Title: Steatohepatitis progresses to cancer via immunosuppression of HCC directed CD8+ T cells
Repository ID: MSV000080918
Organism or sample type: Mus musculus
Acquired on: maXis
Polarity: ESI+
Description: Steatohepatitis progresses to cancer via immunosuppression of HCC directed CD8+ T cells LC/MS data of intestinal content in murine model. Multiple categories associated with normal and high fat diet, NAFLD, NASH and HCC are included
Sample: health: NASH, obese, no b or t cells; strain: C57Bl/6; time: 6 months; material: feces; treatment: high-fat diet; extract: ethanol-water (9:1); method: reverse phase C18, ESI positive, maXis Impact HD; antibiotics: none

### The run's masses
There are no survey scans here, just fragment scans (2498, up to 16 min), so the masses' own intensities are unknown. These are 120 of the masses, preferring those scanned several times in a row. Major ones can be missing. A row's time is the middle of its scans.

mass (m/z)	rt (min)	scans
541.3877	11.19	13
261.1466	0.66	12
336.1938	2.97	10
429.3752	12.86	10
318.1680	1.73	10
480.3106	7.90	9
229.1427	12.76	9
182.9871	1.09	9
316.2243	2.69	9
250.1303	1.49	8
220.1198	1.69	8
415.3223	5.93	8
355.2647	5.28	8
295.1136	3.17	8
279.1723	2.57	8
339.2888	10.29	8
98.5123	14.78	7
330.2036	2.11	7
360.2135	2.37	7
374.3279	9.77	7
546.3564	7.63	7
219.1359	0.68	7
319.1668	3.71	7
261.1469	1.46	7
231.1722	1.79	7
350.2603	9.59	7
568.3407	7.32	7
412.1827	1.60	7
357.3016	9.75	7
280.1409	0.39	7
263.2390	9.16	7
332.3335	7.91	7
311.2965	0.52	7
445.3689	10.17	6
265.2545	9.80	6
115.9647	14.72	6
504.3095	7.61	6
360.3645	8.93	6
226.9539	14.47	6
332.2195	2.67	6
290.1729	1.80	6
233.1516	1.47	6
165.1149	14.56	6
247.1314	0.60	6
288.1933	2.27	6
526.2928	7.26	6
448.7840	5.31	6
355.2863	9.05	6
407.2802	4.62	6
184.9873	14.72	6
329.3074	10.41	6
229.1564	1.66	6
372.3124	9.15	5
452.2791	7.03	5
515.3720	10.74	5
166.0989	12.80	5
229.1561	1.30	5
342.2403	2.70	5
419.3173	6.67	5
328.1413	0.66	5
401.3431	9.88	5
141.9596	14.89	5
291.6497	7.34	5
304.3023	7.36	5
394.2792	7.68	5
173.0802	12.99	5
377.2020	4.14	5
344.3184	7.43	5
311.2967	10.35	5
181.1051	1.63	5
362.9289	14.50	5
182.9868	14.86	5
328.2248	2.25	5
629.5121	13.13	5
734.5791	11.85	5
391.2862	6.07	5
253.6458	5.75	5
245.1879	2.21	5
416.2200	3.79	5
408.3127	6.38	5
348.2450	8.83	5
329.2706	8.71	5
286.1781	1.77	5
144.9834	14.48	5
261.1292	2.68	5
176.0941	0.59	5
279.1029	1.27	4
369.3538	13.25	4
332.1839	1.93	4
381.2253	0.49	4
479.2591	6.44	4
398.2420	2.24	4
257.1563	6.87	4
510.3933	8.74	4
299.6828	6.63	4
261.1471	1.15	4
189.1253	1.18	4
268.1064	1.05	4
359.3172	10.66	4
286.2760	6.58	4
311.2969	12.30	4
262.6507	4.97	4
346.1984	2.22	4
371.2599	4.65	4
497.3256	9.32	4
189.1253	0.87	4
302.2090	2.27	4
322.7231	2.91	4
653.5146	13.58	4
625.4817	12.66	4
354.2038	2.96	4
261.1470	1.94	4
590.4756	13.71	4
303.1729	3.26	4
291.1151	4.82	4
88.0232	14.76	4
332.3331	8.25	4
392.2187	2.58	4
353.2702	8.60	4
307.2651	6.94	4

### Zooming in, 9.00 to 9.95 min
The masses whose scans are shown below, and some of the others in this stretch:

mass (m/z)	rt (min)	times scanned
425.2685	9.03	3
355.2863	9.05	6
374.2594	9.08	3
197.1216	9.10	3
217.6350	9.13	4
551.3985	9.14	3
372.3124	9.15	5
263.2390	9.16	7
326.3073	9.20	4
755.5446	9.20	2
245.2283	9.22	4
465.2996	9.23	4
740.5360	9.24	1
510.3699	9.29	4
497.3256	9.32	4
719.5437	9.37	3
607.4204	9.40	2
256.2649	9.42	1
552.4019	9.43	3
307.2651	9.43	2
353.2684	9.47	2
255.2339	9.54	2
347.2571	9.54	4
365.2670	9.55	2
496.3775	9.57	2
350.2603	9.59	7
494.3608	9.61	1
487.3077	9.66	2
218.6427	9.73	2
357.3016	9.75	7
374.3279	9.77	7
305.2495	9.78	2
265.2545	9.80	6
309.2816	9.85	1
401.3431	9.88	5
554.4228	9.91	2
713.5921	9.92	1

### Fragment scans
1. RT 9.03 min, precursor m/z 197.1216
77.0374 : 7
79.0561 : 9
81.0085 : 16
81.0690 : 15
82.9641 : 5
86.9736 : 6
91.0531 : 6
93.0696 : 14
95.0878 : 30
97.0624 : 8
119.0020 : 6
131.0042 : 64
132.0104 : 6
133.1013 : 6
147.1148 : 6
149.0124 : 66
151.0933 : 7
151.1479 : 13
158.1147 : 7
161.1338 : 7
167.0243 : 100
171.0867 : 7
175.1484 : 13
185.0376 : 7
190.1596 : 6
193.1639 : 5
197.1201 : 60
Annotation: No annotation.

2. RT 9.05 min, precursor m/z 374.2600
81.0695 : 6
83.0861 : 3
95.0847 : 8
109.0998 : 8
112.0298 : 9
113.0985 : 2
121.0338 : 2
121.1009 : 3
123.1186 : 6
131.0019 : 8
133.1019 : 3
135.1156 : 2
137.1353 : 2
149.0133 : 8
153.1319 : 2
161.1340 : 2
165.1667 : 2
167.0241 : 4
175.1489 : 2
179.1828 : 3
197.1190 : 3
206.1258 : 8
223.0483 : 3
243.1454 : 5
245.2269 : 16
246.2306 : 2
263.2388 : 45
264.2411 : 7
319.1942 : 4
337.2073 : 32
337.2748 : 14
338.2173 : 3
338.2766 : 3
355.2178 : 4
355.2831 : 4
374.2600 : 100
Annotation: By mass alone: 133.1019 C10H13+, 123.1186 C9H15+, 83.0861 C6H11+.

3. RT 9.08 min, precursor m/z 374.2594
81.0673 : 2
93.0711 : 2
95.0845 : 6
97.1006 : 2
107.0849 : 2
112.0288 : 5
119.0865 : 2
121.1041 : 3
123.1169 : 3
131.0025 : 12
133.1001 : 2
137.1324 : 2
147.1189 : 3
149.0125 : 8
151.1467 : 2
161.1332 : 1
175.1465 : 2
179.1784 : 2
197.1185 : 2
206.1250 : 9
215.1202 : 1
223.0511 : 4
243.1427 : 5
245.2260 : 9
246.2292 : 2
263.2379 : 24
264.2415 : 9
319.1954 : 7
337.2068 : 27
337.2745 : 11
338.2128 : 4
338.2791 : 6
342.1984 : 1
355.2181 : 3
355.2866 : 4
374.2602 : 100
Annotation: By mass alone: 119.0865 C9H11+, 97.1006 C7H13+, 93.0711 C7H9+.

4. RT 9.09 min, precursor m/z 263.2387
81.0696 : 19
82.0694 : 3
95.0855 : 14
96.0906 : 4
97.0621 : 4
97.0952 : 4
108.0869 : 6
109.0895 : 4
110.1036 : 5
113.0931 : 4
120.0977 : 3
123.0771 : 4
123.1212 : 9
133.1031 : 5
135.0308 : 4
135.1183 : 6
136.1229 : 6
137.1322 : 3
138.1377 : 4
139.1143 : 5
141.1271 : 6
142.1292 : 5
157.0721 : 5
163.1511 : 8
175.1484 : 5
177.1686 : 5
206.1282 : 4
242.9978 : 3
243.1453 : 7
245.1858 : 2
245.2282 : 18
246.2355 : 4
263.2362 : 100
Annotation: Ion formula C18H31O+; adduct and structure open. May be an in-source fragment.

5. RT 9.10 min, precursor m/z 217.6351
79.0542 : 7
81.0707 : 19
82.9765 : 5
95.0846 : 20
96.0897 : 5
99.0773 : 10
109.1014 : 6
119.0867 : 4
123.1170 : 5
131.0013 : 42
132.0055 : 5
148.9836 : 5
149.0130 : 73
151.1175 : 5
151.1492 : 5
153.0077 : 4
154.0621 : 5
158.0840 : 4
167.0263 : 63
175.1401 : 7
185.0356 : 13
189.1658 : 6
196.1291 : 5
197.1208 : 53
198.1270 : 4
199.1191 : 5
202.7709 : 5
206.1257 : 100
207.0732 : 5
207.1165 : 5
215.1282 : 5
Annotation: No confident match or formula.

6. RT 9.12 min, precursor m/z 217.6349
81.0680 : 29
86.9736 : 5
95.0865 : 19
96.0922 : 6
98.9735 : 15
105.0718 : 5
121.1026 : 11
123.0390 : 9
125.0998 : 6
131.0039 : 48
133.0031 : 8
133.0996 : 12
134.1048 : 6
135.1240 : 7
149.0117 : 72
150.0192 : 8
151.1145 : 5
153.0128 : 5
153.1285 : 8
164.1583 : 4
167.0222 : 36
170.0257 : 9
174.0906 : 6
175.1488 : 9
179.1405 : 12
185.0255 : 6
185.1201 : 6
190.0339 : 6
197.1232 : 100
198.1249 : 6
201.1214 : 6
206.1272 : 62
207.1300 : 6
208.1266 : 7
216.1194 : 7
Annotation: Not annotated.

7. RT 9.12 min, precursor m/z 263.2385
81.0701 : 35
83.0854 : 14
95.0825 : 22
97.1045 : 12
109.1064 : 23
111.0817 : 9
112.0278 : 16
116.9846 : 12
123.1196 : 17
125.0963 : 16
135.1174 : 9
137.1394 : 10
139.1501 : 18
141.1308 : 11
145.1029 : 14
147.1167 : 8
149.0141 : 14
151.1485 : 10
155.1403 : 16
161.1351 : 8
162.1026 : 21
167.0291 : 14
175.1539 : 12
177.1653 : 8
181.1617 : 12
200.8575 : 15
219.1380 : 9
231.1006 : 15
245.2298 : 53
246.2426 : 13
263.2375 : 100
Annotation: Best ion formula, uncertain: C18H31O+. May be an in-source fragment.

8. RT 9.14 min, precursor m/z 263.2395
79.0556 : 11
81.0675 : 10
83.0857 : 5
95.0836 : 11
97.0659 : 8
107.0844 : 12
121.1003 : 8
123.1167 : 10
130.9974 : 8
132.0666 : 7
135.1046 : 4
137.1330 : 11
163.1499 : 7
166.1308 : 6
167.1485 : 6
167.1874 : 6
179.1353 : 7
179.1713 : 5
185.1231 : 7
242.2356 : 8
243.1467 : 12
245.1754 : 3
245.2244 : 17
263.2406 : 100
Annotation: Best ion formula, uncertain: C18H31O+. A better scan would help confirm this.

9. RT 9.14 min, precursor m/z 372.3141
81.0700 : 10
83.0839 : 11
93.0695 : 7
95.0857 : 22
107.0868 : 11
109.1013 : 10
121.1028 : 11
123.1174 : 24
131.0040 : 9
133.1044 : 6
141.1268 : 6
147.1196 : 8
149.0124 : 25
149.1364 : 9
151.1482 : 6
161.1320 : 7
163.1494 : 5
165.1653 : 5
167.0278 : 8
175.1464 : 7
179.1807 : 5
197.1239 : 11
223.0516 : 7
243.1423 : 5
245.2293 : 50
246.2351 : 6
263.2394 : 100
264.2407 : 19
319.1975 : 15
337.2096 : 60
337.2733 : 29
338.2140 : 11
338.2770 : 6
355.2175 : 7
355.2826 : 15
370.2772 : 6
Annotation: Ion C21H42NO4+, likely [M+NH4]+ of C21H38O4; structure open. Estimated probability 0.96.
Peak assignments: 81.0700 C6H9+; 93.0695 C7H9+; 95.0857 C7H11+; 107.0868 C8H11+; 109.1013 C8H13+; 121.1028 C9H13+; 123.1174 C9H15+; 141.1268 C9H17O+; 151.1482 C11H19+; 161.1320 C12H17+; 163.1494 C12H19+; 165.1653 C12H21+; 179.1807 C13H23+ (C8H19NO4 lost); 245.2293 C18H29+; 263.2394 C18H31O+; 337.2733 C21H37O3+ (H2O + NH3 lost); 355.2826 C21H39O4+ (NH3 lost)

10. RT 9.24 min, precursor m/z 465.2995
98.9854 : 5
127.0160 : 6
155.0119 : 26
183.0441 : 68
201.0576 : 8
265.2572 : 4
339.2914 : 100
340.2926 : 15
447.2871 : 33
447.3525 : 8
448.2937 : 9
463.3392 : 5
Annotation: Ion C23H46O7P+, likely [M+H]+ of C23H45O7P; structure open. Estimated probability 0.96. Class: Glycerophospholipids.
Peak assignments: 98.9854 H4O4P+; 127.0160 C2H8O4P+; 155.0119 C3H8O5P+; 339.2914 C21H39O3+ (C2H7O4P lost); 447.2871 C23H44O6P+ (H2O lost)
Possible structures for C23H45O7P [M+H]+ (probability): CCCCCCCCC=CCCCCCCCC(=O)OCC(O)COP(=O)(O)OCC (0.50); CCCCCCCCC=CCCCCCCCC(=O)OCC(O)COP(=O)(OC)OC (0.18); other (0.32)

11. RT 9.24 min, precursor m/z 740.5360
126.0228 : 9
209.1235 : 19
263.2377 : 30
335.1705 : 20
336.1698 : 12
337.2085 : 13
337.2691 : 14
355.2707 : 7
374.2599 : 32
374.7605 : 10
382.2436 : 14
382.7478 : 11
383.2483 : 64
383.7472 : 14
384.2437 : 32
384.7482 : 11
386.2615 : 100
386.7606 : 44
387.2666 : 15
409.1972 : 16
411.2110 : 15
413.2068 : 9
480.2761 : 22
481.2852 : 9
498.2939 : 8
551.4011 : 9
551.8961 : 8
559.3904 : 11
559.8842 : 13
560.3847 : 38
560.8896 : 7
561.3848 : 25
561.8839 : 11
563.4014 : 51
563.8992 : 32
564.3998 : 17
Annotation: Tentative formulas, best first: C38H80NO8P2+, score 0.09.

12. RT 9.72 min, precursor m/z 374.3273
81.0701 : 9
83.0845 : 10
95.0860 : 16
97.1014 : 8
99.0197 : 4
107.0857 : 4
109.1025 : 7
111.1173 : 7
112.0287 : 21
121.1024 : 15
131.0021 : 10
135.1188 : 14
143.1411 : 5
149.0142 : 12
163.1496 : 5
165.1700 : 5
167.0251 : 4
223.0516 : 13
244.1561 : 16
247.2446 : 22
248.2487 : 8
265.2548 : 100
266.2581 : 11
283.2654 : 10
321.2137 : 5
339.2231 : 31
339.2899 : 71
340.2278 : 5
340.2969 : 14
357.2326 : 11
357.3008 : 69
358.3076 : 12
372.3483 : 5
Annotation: Lipid MG 18:1 (C21H40O4, [M+NH4]+); chains and positions are not fixed. Estimated probability 0.91.
Peak assignments: 81.0701 C6H9+; 83.0845 C6H11+; 95.0860 C7H11+; 97.1014 C7H13+; 107.0857 C8H11+; 109.1025 C8H13+; 111.1173 C8H15+; 121.1024 C9H13+; 135.1188 C10H15+; 163.1496 C12H19+; 247.2446 C18H31+; 265.2548 C18H33O+; 283.2654 C18H35O2+ (C3H9NO2 lost); 339.2899 C21H39O3+ (H2O + NH3 lost); 357.3008 C21H41O4+ (NH3 lost)

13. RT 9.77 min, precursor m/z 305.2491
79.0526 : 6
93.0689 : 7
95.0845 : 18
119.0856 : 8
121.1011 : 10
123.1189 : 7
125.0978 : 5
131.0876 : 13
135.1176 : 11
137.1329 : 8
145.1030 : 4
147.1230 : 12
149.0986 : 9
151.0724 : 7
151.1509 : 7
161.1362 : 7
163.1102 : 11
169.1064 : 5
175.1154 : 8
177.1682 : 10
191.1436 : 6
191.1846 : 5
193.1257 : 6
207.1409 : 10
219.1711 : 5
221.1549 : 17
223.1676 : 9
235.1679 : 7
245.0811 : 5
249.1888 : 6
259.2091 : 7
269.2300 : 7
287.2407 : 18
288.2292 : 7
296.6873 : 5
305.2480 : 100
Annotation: Ion formula C20H33O2+; adduct and structure open. Estimated probability 0.99.
Peak assignments: 93.0689 C7H9+; 95.0845 C7H11+; 119.0856 C9H11+ (C11H22O2 lost); 121.1011 C9H13+ (C11H20O2 lost); 123.1189 C9H15+ (C11H18O2 lost); 125.0978 C8H13O+ (C12H20O lost); 131.0876 C10H11+ (C10H22O2 lost); 135.1176 C10H15+ (C10H18O2 lost); 137.1329 C10H17+ (C10H16O2 lost); 145.1030 C11H13+ (C9H20O2 lost); 191.1436 C13H19O+ (C7H14O lost); 207.1409 C13H19O2+ (C7H14 lost); 221.1549 C14H21O2+ (C6H12 lost); 259.2091 C18H27O+ (C2H6O lost); 269.2300 C20H29+ (2 H2O lost); 287.2407 C20H31O+ (H2O lost)

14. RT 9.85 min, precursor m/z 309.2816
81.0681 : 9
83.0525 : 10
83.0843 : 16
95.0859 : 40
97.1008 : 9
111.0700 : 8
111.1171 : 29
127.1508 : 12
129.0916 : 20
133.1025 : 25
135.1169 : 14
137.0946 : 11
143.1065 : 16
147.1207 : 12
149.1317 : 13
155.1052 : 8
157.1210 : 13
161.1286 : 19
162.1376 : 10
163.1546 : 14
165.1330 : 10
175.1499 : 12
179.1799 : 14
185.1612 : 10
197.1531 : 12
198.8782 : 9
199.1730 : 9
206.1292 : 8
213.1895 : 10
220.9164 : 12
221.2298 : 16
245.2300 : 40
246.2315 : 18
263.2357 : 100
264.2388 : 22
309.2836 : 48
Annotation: Ion C20H37O2+, likely [M+H]+ of C20H36O2; structure open. Estimated probability 0.91.
Peak assignments: 95.0859 C7H11+; 97.1008 C7H13+; 111.1171 C8H15+ (C12H22O2 lost); 129.0916 C7H13O2+ (C13H24 lost); 133.1025 C10H13+; 135.1169 C10H15+ (C10H22O2 lost); 143.1065 C8H15O2+ (C12H22 lost); 149.1317 C11H17+ (C9H20O2 lost); 179.1799 C13H23+ (C7H14O2 lost); 197.1531 C12H21O2+ (C8H16 lost); 245.2300 C18H29+; 263.2357 C18H31O+ (C2H6O lost); 309.2836 C20H37O2+ precursor

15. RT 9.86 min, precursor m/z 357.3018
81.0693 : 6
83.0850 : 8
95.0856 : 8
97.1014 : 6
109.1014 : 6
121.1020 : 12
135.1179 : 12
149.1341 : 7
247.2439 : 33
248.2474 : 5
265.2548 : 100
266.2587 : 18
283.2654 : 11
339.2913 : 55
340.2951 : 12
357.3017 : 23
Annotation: Elutes with scan 12, and together they fit one molecule, C21H40O4, as [M+NH4]+ there and [M+H]+ here. MG 18:1, C21H40O4, [M+H]+ (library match). The chain is known only by its carbons and double bonds.
Peak assignments: 81.0693 C6H9+; 83.0850 C6H11+; 95.0856 C7H11+; 97.1014 C7H13+; 109.1014 C8H13+; 121.1020 C9H13+; 135.1179 C10H15+; 149.1341 C11H17+; 247.2439 C18H31+; 265.2548 C18H33O+ (C3H8O3 lost); 283.2654 C18H35O2+ (C3H6O2 lost); 339.2913 C21H39O3+ (H2O lost); 357.3017 C21H41O4+ precursor

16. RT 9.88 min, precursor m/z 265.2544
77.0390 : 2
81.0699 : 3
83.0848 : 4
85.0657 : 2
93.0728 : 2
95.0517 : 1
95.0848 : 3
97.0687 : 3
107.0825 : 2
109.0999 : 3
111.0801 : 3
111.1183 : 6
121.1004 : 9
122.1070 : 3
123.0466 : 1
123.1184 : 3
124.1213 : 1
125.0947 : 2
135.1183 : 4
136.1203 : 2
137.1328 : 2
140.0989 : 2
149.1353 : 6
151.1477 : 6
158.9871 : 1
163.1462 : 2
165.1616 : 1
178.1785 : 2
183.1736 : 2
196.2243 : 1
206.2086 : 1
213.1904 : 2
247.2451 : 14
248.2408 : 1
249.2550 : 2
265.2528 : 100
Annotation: Ion formula C18H33O+; adduct and structure open. May be an in-source fragment. Estimated probability 0.99.
Peak assignments: 77.0390 C6H5+; 81.0699 C6H9+ (C12H24O lost); 83.0848 C6H11+ (C12H22O lost); 85.0657 C5H9O+ (C13H24 lost); 95.0848 C7H11+ (C11H22O lost); 111.0801 C7H11O+ (C11H22 lost); 111.1183 C8H15+ (C10H18O lost); 121.1004 C9H13+ (C9H20O lost); 123.1184 C9H15+ (C9H18O lost); 135.1183 C10H15+ (C8H18O lost); 137.1328 C10H17+ (C8H16O lost); 151.1477 C11H19+ (C7H14O lost); 183.1736 C12H23O+ (C6H10 lost); 247.2451 C18H31+ (H2O lost); 265.2528 C18H33O+ precursor

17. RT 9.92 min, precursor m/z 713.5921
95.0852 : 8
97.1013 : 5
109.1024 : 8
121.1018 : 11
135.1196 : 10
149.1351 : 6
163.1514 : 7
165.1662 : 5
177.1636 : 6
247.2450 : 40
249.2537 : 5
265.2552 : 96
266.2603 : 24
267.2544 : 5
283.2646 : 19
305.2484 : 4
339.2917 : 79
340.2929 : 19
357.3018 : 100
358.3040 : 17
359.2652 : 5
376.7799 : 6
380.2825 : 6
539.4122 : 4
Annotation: Ion formula C42H81O8+; adduct and structure open. Estimated probability 0.99. Class: Glycerolipids.
Peak assignments: 95.0852 C7H11+; 97.1013 C7H13+; 109.1024 C8H13+; 121.1018 C9H13+; 165.1662 C12H21+; 177.1636 C13H21+; 247.2450 C18H31+; 265.2552 C18H33O+; 283.2646 C18H35O2+; 305.2484 C20H33O2+; 339.2917 C21H39O3+; 357.3018 C21H41O4+

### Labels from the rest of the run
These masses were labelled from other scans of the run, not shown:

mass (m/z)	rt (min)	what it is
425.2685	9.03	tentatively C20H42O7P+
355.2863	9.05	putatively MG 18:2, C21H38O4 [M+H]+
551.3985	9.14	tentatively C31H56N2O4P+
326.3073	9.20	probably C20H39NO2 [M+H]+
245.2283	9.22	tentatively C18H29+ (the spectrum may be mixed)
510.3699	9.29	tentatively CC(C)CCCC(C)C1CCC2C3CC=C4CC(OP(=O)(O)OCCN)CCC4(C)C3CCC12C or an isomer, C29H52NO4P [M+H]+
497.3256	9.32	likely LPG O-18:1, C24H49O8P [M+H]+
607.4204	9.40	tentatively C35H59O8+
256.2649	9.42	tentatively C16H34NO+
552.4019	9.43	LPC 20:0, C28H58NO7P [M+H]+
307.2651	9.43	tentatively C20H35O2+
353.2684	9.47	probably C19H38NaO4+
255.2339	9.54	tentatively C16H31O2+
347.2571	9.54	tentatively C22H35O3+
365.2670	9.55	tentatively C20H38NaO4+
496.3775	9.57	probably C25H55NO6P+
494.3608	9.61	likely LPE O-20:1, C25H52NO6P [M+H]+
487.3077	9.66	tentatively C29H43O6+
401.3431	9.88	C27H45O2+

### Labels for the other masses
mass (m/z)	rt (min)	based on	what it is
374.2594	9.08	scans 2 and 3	unassigned
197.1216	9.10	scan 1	unassigned
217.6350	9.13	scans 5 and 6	unassigned
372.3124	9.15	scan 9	probably C21H38O4 [M+NH4]+
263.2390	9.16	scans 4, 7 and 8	probably C18H31O+
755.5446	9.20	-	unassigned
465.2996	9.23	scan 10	probably C23H45O7P [M+H]+
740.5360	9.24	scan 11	unassigned
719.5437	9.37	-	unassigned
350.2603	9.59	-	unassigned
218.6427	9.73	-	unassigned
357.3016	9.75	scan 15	putatively MG 18:1, C21H40O4 [M+H]+
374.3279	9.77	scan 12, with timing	probably [M+NH4]+ of the molecule that gives 357.3016 (putatively MG 18:1)
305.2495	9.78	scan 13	C20H33O2+
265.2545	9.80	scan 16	C18H33O+
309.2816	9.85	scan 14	probably C20H36O2 [M+H]+
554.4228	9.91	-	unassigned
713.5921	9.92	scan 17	C42H81O8+

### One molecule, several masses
- At 9.75 min, 2 masses probably come from one molecule, putatively MG 18:1 (C21H40O4): 357.3016 [M+H]+ and 374.3279 [M+NH4]+.